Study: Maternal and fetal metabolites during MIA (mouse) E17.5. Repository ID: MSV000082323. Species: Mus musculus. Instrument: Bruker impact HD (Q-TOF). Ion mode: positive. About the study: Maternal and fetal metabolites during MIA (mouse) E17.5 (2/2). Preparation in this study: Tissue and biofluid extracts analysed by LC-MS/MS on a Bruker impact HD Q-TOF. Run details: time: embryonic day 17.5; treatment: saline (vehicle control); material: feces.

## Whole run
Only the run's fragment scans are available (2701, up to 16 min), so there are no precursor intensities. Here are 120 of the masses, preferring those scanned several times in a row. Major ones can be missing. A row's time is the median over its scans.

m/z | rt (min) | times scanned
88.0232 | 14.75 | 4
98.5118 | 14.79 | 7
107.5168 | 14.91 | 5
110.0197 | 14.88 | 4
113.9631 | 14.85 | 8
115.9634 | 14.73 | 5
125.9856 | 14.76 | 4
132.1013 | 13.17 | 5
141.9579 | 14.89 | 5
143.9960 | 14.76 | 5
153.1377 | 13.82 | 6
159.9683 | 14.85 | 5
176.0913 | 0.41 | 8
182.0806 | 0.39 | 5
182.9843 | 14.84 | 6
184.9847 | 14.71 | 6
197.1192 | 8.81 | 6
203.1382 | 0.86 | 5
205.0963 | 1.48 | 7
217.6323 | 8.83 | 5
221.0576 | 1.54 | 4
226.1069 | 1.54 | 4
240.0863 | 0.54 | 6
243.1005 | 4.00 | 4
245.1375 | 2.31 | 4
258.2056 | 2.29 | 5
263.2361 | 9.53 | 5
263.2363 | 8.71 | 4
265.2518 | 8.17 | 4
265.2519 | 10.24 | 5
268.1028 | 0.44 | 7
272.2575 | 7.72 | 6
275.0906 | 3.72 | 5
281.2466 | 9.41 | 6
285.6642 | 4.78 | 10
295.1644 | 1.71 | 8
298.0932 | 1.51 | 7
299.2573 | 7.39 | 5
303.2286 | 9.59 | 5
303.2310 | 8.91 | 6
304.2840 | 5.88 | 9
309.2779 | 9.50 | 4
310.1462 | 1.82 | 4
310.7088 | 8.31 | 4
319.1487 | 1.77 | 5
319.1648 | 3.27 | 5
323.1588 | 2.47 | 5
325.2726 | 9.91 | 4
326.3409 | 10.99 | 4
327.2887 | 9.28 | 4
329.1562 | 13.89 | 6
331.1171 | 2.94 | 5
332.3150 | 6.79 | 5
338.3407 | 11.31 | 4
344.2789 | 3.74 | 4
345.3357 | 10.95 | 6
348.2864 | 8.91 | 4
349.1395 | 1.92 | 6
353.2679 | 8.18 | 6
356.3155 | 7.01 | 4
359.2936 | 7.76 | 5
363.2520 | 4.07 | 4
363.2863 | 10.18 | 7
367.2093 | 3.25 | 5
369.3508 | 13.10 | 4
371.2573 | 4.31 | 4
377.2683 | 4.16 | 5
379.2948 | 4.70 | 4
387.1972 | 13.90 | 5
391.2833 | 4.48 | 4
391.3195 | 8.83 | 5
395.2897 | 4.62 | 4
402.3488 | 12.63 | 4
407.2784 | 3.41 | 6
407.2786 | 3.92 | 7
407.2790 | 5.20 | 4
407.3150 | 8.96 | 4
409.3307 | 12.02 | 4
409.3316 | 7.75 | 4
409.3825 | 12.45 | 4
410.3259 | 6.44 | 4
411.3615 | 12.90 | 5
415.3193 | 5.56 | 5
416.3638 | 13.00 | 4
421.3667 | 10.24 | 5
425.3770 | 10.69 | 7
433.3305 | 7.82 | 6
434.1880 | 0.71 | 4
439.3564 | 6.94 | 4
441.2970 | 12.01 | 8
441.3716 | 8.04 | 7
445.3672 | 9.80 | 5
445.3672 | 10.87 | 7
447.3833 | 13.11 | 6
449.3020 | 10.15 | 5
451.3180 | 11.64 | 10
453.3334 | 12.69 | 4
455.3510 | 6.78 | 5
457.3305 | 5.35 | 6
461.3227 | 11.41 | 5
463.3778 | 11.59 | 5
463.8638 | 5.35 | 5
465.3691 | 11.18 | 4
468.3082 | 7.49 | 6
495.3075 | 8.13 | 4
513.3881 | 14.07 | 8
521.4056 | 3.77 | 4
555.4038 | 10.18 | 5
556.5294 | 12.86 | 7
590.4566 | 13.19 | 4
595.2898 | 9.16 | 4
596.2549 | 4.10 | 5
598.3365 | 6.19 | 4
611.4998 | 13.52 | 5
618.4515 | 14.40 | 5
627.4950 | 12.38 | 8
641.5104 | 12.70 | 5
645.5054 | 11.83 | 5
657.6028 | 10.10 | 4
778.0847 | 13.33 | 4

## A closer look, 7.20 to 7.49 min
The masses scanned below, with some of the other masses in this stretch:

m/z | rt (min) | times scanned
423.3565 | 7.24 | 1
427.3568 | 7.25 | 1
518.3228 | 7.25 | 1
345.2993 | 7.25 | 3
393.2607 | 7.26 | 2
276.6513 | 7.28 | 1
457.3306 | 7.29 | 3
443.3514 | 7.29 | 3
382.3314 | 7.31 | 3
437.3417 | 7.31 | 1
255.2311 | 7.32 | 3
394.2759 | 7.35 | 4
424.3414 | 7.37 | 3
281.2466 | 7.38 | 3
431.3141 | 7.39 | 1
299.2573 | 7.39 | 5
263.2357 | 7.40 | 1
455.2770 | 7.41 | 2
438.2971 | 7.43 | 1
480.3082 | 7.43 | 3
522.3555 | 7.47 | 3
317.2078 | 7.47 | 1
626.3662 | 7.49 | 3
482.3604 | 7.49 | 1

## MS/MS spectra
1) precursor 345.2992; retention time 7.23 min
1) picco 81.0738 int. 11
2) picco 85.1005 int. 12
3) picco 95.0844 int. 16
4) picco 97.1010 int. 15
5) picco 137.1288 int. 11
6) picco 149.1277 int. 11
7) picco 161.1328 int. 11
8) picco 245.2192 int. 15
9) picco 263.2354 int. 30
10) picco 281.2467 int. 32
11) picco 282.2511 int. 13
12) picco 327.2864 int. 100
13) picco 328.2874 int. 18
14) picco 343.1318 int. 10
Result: The ion is C20H41O4+.
Annotated peaks: m/z 85.1005 C6H13+; m/z 95.0844 C7H11+; m/z 97.1010 C7H13+; m/z 161.1328 C12H17+; m/z 263.2354 C18H31O+; m/z 281.2467 C18H33O2+; m/z 327.2864 C20H39O3+

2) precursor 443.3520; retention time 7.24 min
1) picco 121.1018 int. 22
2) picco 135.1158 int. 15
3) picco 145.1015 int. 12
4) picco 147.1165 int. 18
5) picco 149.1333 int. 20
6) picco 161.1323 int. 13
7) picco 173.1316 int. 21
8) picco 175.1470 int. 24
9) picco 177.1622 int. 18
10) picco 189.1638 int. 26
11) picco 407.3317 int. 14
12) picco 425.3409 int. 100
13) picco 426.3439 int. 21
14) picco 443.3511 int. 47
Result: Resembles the [M+H-H2O]+ spectrum of Hyodeoxycholic acid (CC(CCC(=O)O)C1CCC2C3CC(O)C4CC(O)CCC4(C)C3CCC12C, m/z 375.2894); the precursor differs by +C5H8. That gives C29H47O3+. Treat the relationship as a lead only.
Annotated peaks: m/z 121.1018 C9H13+; m/z 135.1158 C10H15+; m/z 145.1015 C11H13+; m/z 147.1165 C11H15+; m/z 161.1323 C12H17+; m/z 173.1316 C13H17+; m/z 175.1470 C13H19+; m/z 177.1622 C13H21+; m/z 189.1638 C14H21+; m/z 407.3317 C29H43O+; m/z 425.3409 C29H45O2+; m/z 443.3511 C29H47O3+ precursor

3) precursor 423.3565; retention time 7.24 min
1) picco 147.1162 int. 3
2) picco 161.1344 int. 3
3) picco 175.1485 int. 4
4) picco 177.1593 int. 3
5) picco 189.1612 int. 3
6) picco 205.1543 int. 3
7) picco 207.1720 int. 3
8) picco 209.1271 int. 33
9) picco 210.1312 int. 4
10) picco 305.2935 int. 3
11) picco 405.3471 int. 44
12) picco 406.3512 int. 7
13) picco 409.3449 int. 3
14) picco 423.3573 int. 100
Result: Tentative composition C25H47N2O3+.
Annotated peaks: m/z 147.1162 C11H15+; m/z 175.1485 C13H19+; m/z 177.1593 C8H21N2O2+; m/z 205.1543 C9H21N2O3+; m/z 207.1720 C14H23O+; m/z 209.1271 C11H17N2O2+; m/z 305.2935 C20H37N2+; m/z 405.3471 C25H45N2O2+; m/z 423.3573 C25H47N2O3+ precursor

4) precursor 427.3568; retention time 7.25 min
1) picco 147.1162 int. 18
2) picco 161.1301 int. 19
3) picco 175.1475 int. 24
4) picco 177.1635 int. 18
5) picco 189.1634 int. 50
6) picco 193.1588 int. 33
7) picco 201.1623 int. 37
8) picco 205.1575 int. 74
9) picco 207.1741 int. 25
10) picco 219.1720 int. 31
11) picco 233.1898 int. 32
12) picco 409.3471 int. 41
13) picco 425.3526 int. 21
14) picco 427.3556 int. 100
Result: C29H47O2+; most likely C29H46O2 as [M+H]+. No structure assigned. Class: Prenol lipids.
Annotated peaks: m/z 147.1162 C11H15+; m/z 175.1475 C13H19+; m/z 177.1635 C13H21+; m/z 189.1634 C14H21+; m/z 193.1588 C13H21O+; m/z 201.1623 C15H21+; m/z 205.1575 C14H21O+; m/z 207.1741 C14H23O+; m/z 219.1720 C15H23O+; m/z 233.1898 C16H25O+; m/z 409.3471 C29H45O+

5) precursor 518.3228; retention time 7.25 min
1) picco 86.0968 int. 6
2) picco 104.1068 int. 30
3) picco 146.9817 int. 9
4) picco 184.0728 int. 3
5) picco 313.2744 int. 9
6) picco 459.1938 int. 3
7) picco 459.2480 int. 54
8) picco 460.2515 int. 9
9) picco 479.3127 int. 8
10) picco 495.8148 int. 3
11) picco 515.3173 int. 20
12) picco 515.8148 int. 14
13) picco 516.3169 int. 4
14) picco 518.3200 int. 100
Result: Probably LPC 16:0, C24H50NO7P, as [M+Na]+.
Annotated peaks: m/z 86.0968 C5H12N+; m/z 104.1068 C5H14NO+; m/z 146.9817 C2H5NaO4P+; m/z 459.2480 C21H41NaO7P+; m/z 479.3127 C24H48O7P+; m/z 518.3200 C24H50NNaO7P+ precursor

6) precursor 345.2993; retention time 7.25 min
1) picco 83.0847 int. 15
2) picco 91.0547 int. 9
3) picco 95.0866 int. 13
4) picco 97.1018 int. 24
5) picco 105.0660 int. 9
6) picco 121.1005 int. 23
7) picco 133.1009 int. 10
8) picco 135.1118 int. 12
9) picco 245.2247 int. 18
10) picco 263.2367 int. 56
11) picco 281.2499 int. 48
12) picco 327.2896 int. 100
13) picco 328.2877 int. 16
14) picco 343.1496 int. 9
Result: C20H41O4+; most likely C20H40O4 as [M+H]+. No structure assigned. Class: Fatty Acyls.
Annotated peaks: m/z 83.0847 C6H11+; m/z 91.0547 C7H7+; m/z 97.1018 C7H13+; m/z 121.1005 C9H13+; m/z 133.1009 C10H13+; m/z 245.2247 C18H29+; m/z 263.2367 C18H31O+; m/z 327.2896 C20H39O3+

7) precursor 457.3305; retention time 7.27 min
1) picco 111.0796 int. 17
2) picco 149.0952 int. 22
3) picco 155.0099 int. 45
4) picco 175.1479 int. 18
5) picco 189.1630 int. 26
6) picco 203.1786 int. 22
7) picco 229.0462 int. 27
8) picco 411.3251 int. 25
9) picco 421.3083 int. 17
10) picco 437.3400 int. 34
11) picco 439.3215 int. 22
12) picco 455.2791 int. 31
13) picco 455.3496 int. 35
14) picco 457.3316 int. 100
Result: The ion is C29H45O4+. This scan alone may not settle the call.
Annotated peaks: m/z 111.0796 C7H11O+; m/z 149.0952 C10H13O+; m/z 175.1479 C13H19+; m/z 189.1630 C14H21+; m/z 203.1786 C15H23+; m/z 411.3251 C28H43O2+; m/z 421.3083 C29H41O2+; m/z 439.3215 C29H43O3+; m/z 457.3316 C29H45O4+ precursor

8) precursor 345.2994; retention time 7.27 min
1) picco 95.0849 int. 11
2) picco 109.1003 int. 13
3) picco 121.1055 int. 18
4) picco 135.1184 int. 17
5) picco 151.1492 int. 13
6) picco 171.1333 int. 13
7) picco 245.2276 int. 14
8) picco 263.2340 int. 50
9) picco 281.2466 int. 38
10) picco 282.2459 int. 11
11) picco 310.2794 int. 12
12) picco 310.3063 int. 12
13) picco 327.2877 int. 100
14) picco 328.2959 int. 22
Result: The ion is C20H41O4+.
Annotated peaks: m/z 95.0849 C7H11+; m/z 109.1003 C8H13+; m/z 263.2340 C18H31O+; m/z 281.2466 C18H33O2+; m/z 327.2877 C20H39O3+

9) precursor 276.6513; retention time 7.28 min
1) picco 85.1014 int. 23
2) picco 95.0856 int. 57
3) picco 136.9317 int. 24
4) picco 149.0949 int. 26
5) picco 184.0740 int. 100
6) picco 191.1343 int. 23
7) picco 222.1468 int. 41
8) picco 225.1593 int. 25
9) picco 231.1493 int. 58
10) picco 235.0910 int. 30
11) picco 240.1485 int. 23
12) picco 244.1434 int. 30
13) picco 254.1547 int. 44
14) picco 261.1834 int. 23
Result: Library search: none. Formula: undetermined.

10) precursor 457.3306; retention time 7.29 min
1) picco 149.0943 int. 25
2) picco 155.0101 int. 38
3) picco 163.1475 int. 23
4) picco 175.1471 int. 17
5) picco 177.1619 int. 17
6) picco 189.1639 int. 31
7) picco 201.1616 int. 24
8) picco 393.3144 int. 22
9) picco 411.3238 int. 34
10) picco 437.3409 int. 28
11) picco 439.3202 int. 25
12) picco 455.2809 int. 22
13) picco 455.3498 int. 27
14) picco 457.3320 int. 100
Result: The ion is C29H45O4+. This scan alone may not settle the call.
Annotated peaks: m/z 149.0943 C10H13O+; m/z 163.1475 C12H19+; m/z 175.1471 C13H19+; m/z 177.1619 C13H21+; m/z 189.1639 C14H21+; m/z 201.1616 C15H21+; m/z 393.3144 C28H41O+; m/z 411.3238 C28H43O2+; m/z 439.3202 C29H43O3+; m/z 457.3320 C29H45O4+ precursor

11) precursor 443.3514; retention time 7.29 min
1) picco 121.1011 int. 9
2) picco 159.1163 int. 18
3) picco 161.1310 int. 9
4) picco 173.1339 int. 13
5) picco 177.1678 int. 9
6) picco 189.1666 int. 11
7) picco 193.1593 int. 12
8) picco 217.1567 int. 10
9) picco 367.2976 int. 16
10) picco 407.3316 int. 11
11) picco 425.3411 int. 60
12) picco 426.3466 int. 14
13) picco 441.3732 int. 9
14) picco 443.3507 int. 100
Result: C29H47O3+; most likely C29H46O3 as [M+H]+. No structure assigned.
Annotated peaks: m/z 121.1011 C9H13+; m/z 159.1163 C12H15+; m/z 161.1310 C12H17+; m/z 217.1567 C15H21O+; m/z 367.2976 C26H39O+; m/z 407.3316 C29H43O+; m/z 425.3411 C29H45O2+; m/z 443.3507 C29H47O3+ precursor

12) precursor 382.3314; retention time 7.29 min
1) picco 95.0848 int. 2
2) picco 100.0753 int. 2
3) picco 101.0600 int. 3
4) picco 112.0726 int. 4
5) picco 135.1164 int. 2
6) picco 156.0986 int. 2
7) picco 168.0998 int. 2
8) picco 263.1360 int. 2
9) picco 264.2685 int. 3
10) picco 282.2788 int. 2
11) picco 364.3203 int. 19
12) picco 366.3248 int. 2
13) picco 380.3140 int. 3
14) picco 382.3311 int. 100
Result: The ion is C23H44NO3+.
Annotated peaks: m/z 95.0848 C7H11+; m/z 100.0753 C5H10NO+; m/z 101.0600 C5H9O2+; m/z 135.1164 C10H15+; m/z 264.2685 C18H34N+; m/z 282.2788 C18H36NO+; m/z 364.3203 C23H42NO2+; m/z 382.3311 C23H44NO3+ precursor

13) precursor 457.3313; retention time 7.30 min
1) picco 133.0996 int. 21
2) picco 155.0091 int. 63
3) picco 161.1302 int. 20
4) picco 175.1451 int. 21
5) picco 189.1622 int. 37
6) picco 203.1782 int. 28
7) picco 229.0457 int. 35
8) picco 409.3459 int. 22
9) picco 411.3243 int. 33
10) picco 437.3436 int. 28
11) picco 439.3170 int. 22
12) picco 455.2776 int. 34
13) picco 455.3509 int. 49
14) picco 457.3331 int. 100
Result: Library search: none. Formula: undetermined. Losses from the precursor: CH2O2 to 411.3243.

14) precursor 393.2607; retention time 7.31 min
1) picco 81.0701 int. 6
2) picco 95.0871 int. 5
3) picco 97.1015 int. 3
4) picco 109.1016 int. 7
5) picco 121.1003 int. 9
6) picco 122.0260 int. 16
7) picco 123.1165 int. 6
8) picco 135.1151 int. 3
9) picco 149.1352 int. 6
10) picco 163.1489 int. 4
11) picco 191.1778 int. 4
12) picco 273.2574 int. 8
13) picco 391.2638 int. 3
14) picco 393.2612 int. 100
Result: Tentative composition C21H38NaO5+. Another ion of the same compound would help confirm this.

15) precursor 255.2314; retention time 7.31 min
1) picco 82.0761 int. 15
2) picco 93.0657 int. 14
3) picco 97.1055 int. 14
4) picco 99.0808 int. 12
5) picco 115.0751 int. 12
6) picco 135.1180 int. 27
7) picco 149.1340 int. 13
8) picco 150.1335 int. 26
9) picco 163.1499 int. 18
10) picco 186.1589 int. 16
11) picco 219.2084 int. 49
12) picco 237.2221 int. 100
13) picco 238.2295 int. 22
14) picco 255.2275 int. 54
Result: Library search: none. Formula: undetermined. Small ions: 99.0808 C6H11O+.

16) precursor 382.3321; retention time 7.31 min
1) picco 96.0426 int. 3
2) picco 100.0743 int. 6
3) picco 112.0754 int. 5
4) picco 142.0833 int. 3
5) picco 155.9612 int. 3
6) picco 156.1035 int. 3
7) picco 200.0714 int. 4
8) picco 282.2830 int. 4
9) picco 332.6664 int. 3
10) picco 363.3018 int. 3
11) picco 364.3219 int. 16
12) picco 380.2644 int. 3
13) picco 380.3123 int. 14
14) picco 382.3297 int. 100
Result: Tentative composition C23H44NO3+.

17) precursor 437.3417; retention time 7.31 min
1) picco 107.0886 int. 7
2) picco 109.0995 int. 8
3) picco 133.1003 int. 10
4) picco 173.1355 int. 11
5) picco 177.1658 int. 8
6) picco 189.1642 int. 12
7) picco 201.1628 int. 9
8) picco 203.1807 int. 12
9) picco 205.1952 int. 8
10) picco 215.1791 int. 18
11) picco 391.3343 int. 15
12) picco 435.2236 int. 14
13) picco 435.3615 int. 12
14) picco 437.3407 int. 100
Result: The ion is C30H45O2+.

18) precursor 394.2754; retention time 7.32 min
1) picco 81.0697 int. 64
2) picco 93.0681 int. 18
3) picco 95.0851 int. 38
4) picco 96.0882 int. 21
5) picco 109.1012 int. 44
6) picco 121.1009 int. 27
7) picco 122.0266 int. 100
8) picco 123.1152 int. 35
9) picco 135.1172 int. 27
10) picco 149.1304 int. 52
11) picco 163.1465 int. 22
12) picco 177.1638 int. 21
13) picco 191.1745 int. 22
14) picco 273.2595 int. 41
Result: C23H40NO2S+; most likely C23H39NO2S as [M+H]+. No structure assigned. Class: Prenol lipids.
Annotated peaks: m/z 81.0697 C6H9+; m/z 95.0851 C7H11+; m/z 109.1012 C8H13+; m/z 121.1009 C9H13+; m/z 122.0266 C3H8NO2S+; m/z 123.1152 C9H15+; m/z 135.1172 C10H15+; m/z 163.1465 C12H19+; m/z 177.1638 C13H21+; m/z 273.2595 C17H37S+
Possible structures for C23H39NO2S [M+H]+ (probability): S-geranylgeranyl-cysteine, CC(C)=CCCC(C)=CCCC(C)=CCCC(C)=CCSCC(N)C(=O)O 46%; CC(C)=CCCC(C)=CCCC(C)=CCCC(C)=CCNC(CS)C(=O)O 5%; CC(C)=CCCC(C)=CCC(C=C(C)CCC=C(C)C)SCC(N)C(=O)O 5%; CC(C)=CCCC(C)=CCCC(C)=CCCC(C)=CCOC(=O)C(N)CS 3%; not listed 41%

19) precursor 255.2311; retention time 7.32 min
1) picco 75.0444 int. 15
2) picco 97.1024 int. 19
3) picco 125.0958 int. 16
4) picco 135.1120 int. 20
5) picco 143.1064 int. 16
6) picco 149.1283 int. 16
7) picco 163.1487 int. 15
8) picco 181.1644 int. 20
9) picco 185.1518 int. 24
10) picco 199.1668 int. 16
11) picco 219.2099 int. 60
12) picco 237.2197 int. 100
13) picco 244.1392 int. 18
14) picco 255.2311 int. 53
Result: The ion is C16H31O2+.
Annotated peaks: m/z 75.0444 C3H7O2+; m/z 125.0958 C8H13O+; m/z 143.1064 C8H15O2+; m/z 185.1518 C11H21O2+; m/z 219.2099 C16H27+; m/z 237.2197 C16H29O+; m/z 255.2311 C16H31O2+ precursor

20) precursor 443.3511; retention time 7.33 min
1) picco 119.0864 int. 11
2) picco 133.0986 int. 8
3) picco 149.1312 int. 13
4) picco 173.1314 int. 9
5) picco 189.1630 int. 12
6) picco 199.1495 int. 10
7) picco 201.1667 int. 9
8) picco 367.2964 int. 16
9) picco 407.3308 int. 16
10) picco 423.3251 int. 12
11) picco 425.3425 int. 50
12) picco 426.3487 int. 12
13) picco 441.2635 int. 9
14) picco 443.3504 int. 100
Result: C29H47O3+; most likely C29H46O3 as [M+H]+. No structure assigned.

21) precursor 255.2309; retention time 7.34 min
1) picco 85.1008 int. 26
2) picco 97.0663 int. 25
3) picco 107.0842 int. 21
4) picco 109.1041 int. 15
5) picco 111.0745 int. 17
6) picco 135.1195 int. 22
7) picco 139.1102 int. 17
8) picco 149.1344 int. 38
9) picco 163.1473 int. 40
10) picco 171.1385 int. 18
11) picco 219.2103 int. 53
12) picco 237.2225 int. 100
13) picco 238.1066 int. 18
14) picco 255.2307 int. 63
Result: The ion is C16H31O2+.

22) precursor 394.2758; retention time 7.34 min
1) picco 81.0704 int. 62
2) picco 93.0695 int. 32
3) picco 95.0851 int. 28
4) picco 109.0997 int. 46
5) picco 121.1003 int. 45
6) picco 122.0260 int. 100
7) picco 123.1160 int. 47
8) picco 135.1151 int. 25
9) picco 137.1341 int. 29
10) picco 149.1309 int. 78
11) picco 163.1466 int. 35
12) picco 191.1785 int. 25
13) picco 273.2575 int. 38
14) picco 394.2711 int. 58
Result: [M+H]+ of C23H39NO2S; best candidate, uncertain: S-geranylgeranyl-cysteine, CC(C)=CCCC(C)=CCCC(C)=CCCC(C)=CCSCC(N)C(=O)O. Class: Prenol lipids.
Annotated peaks: m/z 81.0704 C6H9+; m/z 93.0695 C7H9+; m/z 95.0851 C7H11+; m/z 109.0997 C8H13+; m/z 121.1003 C9H13+; m/z 122.0260 C3H8NO2S+; m/z 123.1160 C9H15+; m/z 135.1151 C10H15+; m/z 149.1309 C11H17+; m/z 163.1466 C12H19+; m/z 191.1785 C14H23+; m/z 273.2575 C20H33+; m/z 394.2711 C23H40NO2S+ precursor
Possible structures for C23H39NO2S [M+H]+ (probability): S-geranylgeranyl-cysteine, CC(C)=CCCC(C)=CCCC(C)=CCCC(C)=CCSCC(N)C(=O)O 56%; CC(C)=CCCC(C)=CCC(C=C(C)CCC=C(C)C)SCC(N)C(=O)O 6%; CC(C)=CCCC(C)=CCCC(C)=CCCC(C)=CCNC(CS)C(=O)O 5%; CC(C)=CCCC(C)=CCCC(C)=CCCC(C)=CCOC(=O)C(N)CS 3%; not listed 30%

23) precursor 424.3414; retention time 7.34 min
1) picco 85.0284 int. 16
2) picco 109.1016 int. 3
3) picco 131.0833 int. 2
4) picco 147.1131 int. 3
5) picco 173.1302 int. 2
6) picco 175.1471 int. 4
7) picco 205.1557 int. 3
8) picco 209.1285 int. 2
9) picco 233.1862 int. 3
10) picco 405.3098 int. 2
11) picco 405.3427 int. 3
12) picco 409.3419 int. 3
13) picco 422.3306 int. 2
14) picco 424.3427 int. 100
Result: Tentative composition C25H46NO4+.

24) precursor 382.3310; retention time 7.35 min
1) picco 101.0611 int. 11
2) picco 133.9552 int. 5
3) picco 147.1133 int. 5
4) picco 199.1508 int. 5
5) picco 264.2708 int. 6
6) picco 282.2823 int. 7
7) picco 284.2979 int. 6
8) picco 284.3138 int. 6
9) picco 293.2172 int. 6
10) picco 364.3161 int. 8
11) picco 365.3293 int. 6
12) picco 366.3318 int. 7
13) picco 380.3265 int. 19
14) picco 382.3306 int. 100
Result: Tentative composition C23H44NO3+.

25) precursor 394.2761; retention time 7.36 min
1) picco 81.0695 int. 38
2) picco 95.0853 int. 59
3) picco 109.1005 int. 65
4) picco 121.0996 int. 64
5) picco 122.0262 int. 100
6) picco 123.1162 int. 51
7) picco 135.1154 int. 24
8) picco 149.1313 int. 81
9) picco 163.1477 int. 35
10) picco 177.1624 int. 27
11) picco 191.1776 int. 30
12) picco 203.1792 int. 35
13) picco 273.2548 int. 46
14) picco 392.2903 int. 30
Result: C23H40NO2S+; most likely C23H39NO2S as [M+H]+. No structure assigned. Class: Prenol lipids.
Annotated peaks: m/z 81.0695 C6H9+; m/z 95.0853 C7H11+; m/z 109.1005 C8H13+; m/z 121.0996 C9H13+; m/z 122.0262 C3H8NO2S+; m/z 123.1162 C9H15+; m/z 135.1154 C10H15+; m/z 149.1313 C11H17+; m/z 163.1477 C12H19+; m/z 177.1624 C13H21+; m/z 191.1776 C14H23+; m/z 203.1792 C15H23+; m/z 273.2548 C20H33+
Possible structures for C23H39NO2S [M+H]+ (probability): S-geranylgeranyl-cysteine, CC(C)=CCCC(C)=CCCC(C)=CCCC(C)=CCSCC(N)C(=O)O 45%; CC(C)=CCCC(C)=CCC(C=C(C)CCC=C(C)C)SCC(N)C(=O)O 6%; CC(C)=CCCC(C)=CCCC(C)=CCCC(C)=CCNC(CS)C(=O)O 6%; not listed 43%

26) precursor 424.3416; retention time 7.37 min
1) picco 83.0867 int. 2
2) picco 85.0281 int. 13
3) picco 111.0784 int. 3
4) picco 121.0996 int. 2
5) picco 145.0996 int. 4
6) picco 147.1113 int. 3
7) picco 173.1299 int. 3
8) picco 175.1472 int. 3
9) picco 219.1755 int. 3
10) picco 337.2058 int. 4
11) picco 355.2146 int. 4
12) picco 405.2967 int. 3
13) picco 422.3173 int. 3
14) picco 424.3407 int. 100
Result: Tentative composition C25H46NO4+.

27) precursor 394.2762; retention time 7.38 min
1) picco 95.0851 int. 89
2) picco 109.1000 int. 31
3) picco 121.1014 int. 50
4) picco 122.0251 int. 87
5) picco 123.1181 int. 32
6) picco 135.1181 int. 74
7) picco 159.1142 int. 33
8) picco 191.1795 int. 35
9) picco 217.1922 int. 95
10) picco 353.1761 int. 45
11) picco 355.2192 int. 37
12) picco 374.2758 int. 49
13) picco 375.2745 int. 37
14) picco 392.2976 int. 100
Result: The ion is C23H40NO2S+. This scan alone may not settle the call.

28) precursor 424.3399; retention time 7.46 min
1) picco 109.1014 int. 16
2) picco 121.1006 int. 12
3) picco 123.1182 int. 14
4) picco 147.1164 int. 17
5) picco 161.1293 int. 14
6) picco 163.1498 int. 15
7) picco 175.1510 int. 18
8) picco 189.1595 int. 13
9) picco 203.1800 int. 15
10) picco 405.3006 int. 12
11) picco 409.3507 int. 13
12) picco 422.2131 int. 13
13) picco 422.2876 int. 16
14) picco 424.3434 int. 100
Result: The ion is C25H46NO4+. This scan alone may not settle the call.

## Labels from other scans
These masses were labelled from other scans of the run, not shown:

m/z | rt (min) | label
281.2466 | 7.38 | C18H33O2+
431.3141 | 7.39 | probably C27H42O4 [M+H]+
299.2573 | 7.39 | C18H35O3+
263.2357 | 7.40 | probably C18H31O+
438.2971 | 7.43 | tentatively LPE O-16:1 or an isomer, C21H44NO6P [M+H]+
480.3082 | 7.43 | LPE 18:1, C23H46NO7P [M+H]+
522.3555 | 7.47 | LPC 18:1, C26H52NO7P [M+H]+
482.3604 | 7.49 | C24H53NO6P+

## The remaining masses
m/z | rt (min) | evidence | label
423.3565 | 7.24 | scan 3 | tentatively C25H47N2O3+
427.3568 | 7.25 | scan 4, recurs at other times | probably C29H46O2 [M+H]+ (perhaps background, or a peak's tail)
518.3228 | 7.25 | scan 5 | likely LPC 16:0, C24H50NO7P [M+Na]+
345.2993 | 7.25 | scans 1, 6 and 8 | probably C20H40O4 [M+H]+
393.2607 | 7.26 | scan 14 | tentatively C21H38NaO5+
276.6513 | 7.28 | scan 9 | not assigned
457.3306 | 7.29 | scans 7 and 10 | probably C29H45O4+
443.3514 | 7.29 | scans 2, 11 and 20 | probably C29H46O3 [M+H]+
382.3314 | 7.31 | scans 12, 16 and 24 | C23H44NO3+
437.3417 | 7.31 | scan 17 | probably C30H45O2+
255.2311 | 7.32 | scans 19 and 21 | C16H31O2+
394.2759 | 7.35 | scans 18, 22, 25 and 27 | tentatively S-geranylgeranyl-cysteine, C23H39NO2S [M+H]+
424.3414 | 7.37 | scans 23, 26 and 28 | tentatively C25H46NO4+
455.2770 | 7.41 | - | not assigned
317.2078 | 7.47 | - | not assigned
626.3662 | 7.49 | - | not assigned